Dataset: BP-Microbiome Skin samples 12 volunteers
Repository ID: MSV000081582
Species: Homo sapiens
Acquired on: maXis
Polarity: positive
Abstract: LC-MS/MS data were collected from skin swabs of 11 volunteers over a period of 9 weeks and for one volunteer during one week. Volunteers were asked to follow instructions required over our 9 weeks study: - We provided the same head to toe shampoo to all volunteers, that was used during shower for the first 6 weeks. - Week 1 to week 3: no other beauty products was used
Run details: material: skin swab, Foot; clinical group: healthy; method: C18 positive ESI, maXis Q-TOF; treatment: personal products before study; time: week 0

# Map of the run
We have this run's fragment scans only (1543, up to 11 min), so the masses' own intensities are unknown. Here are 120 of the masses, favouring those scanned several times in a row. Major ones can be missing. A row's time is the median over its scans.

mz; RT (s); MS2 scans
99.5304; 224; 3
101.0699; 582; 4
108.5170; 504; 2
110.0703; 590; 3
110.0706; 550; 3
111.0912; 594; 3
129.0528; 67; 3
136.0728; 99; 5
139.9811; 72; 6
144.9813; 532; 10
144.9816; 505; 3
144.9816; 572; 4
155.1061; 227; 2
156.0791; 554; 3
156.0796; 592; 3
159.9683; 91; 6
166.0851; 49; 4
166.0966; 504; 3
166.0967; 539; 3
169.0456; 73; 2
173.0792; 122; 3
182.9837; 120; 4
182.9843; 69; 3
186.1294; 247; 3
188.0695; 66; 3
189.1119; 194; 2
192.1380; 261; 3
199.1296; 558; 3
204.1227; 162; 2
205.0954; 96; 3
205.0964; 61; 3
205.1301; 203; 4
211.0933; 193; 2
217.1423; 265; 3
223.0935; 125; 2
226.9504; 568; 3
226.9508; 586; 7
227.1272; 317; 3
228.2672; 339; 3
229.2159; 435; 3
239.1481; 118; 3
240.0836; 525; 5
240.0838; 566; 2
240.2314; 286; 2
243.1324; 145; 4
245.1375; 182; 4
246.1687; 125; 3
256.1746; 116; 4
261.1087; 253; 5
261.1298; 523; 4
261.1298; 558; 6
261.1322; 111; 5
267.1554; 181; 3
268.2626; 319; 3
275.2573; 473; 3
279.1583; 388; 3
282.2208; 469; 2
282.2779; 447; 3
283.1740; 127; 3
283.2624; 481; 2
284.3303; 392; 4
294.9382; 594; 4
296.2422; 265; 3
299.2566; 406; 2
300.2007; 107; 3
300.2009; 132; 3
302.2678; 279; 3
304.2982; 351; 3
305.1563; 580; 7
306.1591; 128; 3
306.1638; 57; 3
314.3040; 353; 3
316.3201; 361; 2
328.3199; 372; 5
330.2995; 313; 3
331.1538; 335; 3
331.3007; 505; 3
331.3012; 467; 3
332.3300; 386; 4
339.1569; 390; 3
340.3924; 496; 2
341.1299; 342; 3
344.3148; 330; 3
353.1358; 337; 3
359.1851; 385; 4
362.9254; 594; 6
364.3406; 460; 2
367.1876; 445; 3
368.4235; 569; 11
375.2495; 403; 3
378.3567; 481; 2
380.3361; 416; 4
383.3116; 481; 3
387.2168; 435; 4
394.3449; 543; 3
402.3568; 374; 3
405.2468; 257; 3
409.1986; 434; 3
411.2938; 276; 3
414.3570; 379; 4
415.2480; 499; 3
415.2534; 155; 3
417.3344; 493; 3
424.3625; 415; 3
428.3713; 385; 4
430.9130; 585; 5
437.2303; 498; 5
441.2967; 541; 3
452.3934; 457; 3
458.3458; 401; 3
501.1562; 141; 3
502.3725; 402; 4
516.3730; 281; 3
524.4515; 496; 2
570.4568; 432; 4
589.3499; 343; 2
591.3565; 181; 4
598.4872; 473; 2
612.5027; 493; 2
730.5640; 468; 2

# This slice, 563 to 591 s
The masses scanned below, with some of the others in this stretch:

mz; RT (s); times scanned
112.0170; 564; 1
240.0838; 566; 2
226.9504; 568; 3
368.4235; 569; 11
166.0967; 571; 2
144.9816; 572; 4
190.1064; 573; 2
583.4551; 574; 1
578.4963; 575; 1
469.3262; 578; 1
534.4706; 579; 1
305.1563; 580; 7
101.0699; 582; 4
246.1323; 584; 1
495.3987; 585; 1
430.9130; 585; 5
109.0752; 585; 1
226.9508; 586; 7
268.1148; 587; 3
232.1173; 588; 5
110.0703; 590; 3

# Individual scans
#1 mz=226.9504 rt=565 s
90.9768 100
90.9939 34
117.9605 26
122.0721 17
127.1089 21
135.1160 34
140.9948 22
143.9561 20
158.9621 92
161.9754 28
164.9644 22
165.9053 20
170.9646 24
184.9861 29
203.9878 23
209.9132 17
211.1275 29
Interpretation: Reads as salt cluster ion. A better scan would help confirm this. (p = 0.95)

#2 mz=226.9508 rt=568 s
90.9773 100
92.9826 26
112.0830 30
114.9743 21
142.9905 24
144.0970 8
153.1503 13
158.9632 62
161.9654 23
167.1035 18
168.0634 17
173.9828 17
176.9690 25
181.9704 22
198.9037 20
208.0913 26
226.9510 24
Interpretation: Reads as salt cluster ion. A better scan would help confirm this. (p = 0.95)

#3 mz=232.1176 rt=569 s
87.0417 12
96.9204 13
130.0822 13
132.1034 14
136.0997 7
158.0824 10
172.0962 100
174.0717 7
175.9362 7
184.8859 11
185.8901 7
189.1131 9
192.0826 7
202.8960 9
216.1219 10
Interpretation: Neutral losses: C2H4O2 to 172.0962. Peaks explained: 189.1131 C9H17O4+, 172.0962 C8H14NO3+, 158.0824 C7H12NO3+. Tentative composition C10H18NO5+. (p = 0.78)

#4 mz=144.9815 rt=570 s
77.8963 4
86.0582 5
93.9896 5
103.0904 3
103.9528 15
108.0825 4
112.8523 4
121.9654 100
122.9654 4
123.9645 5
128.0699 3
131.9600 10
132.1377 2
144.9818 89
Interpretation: Reads as inorganic or metal-containing ion. (p = 0.80)

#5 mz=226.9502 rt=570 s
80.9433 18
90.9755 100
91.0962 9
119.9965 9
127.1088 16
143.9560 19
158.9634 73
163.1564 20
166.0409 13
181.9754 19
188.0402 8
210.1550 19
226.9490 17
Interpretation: Reads as salt cluster ion. (p = 0.80)

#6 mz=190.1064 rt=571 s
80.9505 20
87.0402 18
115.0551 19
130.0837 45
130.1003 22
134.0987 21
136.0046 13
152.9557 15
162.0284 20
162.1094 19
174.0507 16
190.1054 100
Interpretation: Tentative composition C8H16NO4+. A better scan would help confirm this. Much of the strong signal is not assigned to this ion.

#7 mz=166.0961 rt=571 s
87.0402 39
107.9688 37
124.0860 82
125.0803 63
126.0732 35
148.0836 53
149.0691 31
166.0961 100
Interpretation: Neutral losses: NH3 to 149.0691, C2H2O to 124.0860. Tentative composition C8H12N3O+. A better scan would help confirm this.

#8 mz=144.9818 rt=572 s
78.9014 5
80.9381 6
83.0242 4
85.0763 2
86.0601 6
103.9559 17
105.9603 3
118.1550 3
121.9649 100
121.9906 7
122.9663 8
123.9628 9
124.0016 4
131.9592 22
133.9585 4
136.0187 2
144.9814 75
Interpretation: Reads as inorganic or metal-containing ion. (p = 0.80)

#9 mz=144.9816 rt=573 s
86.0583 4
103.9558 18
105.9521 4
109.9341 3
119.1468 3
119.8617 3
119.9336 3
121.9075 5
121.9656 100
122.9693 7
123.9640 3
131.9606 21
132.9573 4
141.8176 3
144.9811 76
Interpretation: Reads as inorganic or metal-containing ion. (p = 0.80)

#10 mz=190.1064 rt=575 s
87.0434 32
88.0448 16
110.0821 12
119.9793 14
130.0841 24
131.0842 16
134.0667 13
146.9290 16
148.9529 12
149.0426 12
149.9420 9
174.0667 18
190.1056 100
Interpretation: Neutral losses: C2H4O2 to 130.0841. Tentative composition C8H16NO4+. A better scan would help confirm this.

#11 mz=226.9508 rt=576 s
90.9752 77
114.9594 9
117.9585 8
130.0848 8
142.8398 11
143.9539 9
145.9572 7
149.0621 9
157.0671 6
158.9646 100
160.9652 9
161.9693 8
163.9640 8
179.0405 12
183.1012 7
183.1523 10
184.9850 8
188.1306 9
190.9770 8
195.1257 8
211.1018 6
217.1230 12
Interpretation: Reads as salt cluster ion. A better scan would help confirm this. (p = 0.95)

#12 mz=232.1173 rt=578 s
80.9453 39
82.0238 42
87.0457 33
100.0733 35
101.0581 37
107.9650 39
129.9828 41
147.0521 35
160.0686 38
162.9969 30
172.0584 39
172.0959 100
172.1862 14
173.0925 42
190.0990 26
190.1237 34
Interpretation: Neutral losses: C2H4O2 to 172.0959. Tentative composition C10H18NO5+. A better scan would help confirm this.

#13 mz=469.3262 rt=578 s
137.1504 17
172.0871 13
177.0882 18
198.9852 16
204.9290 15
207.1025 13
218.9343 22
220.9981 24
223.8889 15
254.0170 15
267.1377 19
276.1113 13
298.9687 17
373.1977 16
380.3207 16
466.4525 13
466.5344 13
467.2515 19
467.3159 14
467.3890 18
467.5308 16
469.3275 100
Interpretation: Tentative composition C28H46NaO4+. Another ion of the same compound would help confirm this. Much of the strong signal is not assigned to this ion.

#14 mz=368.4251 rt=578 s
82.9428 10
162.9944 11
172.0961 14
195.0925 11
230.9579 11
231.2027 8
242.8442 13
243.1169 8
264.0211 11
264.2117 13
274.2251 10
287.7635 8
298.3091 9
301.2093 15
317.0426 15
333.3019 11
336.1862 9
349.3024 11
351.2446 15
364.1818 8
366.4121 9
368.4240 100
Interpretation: Tentative composition C25H54N+. Much of the strong signal is not assigned to this ion.

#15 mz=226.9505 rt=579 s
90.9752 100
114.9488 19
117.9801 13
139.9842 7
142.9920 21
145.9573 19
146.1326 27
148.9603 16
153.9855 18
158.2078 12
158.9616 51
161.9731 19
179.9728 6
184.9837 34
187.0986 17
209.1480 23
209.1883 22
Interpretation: Reads as salt cluster ion. A better scan would help confirm this. (p = 0.95)

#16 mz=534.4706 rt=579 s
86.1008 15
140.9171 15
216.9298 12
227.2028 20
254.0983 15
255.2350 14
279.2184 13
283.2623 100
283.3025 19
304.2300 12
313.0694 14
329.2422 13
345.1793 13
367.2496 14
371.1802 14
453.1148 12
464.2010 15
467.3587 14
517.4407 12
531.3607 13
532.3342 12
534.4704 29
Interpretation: Neutral losses: NH3 to 517.4407. No formula scored well. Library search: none.

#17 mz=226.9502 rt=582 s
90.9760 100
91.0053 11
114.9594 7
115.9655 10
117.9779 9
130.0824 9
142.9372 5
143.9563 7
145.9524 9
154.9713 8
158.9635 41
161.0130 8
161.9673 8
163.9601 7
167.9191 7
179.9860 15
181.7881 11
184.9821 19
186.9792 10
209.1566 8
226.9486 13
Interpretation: Reads as salt cluster ion. (p = 0.80)

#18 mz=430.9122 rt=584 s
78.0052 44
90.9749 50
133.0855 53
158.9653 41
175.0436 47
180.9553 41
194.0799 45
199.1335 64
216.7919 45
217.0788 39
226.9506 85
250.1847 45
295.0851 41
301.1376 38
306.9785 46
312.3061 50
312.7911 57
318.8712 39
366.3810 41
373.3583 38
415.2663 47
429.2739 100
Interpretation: Reads as salt cluster ion. A better scan would help confirm this. (p = 0.71)

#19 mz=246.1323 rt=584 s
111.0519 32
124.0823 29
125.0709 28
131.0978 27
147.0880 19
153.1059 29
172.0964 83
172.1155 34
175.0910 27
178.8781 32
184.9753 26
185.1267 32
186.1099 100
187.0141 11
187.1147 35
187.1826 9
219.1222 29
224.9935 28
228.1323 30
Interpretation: Neutral losses: HCN to 219.1222, C2H4O2 to 186.1099. Tentative composition C11H20NO5+. Another ion of the same compound would help confirm this. Much of the strong signal is not assigned to this ion.

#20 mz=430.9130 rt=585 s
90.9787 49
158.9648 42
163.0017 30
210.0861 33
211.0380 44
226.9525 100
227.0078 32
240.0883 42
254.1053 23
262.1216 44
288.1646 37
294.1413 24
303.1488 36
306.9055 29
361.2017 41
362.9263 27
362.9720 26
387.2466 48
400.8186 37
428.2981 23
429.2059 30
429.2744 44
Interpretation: Reads as salt cluster ion. A better scan would help confirm this. (p = 0.76)

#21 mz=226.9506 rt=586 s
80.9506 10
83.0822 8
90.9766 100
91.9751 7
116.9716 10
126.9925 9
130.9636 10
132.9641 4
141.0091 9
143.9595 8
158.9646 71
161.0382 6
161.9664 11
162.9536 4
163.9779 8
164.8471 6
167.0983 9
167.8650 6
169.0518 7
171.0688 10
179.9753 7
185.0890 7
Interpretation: Reads as salt cluster ion. (p = 0.80)

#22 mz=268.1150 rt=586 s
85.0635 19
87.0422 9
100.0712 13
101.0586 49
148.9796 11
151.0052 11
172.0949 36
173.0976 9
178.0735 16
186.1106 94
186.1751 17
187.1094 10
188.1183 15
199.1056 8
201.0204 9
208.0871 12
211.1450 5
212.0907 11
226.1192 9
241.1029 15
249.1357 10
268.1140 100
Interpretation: Neutral losses: HCN to 241.1029. Ion C11H19NNaO5+, likely [M+Na]+ of C11H19NO5; structure open. (p = 0.90). Class: Carboxylic acids and derivatives. A better scan would help confirm this.
Ranked candidates for C11H19NO5 [M+Na]+: CCC(=O)OCCN(CCOC(C)=O)C(C)=O (in silico) (10%); 2-[formyl(2-propanoyloxyethyl)amino]ethyl propanoate, CCC(=O)OCCN(C=O)CCOC(=O)CC (8%); other (82%)

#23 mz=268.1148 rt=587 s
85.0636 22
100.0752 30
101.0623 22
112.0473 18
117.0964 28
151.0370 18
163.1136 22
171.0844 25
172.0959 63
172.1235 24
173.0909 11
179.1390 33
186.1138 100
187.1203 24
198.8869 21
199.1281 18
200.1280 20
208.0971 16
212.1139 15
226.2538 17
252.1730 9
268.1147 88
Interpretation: Ion C11H19NNaO5+, likely [M+Na]+ of C11H19NO5; structure open. (p = 0.90). Class: Carboxylic acids and derivatives. A better scan would help confirm this.
Ranked candidates for C11H19NO5 [M+Na]+: CCC(=O)OCCN(CCOC(C)=O)C(C)=O (in silico) (10%); 2-[formyl(2-propanoyloxyethyl)amino]ethyl propanoate, CCC(=O)OCCN(C=O)CCOC(=O)CC (8%); other (82%)

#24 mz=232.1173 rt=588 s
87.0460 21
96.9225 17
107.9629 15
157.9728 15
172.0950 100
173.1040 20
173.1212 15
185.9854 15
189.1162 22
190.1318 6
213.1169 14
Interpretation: Neutral losses: C2H4O2 to 172.0950. Tentative composition C10H18NO5+. Another ion of the same compound would help confirm this. Much of the strong signal is not assigned to this ion.

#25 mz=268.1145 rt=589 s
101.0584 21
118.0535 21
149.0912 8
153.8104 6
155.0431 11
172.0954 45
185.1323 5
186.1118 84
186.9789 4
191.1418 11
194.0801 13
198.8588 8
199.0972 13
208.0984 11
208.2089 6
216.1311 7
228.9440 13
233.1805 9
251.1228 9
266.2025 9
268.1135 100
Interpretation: Ion C11H19NNaO5+, likely [M+Na]+ of C11H19NO5; structure open. (p = 0.88). Class: Carboxylic acids and derivatives. A better scan would help confirm this.
Ranked candidates for C11H19NO5 [M+Na]+: CCC(=O)OCCN(CCOC(C)=O)C(C)=O (in silico) (9%); 2-[formyl(2-propanoyloxyethyl)amino]ethyl propanoate, CCC(=O)OCCN(C=O)CCOC(=O)CC (8%); other (83%)

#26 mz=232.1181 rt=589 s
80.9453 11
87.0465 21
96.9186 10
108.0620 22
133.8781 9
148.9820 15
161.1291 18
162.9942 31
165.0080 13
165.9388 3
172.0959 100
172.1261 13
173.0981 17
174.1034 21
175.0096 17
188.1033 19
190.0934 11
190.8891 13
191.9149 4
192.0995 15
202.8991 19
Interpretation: Neutral losses: C2H4O2 to 172.0959. Tentative composition C10H18NO5+. Another ion of the same compound would help confirm this. Much of the strong signal is not assigned to this ion.

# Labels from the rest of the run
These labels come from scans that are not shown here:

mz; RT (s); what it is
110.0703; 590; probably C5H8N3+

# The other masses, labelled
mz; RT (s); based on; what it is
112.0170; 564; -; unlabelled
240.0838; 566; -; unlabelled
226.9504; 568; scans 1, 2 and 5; probably a salt cluster ion
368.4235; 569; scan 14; tentatively C25H54N+ (the spectrum may be mixed)
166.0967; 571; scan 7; tentatively C8H12N3O+
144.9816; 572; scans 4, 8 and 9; probably an inorganic or metal-containing ion
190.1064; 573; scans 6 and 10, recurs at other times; tentatively C8H16NO4+ (the spectrum may be mixed) (perhaps background, or a peak's tail)
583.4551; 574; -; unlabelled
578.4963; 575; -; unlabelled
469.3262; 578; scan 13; tentatively C28H46NaO4+ (the spectrum may be mixed)
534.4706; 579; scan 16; unlabelled
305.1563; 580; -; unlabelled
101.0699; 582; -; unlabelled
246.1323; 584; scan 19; tentatively C11H20NO5+ (the spectrum may be mixed)
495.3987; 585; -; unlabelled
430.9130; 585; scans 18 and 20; probably a salt cluster ion
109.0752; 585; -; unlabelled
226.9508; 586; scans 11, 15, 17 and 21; probably a salt cluster ion
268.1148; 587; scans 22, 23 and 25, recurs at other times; probably C11H19NO5 [M+Na]+ (perhaps background, or a peak's tail)
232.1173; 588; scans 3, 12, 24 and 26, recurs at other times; tentatively C10H18NO5+ (perhaps background, or a peak's tail)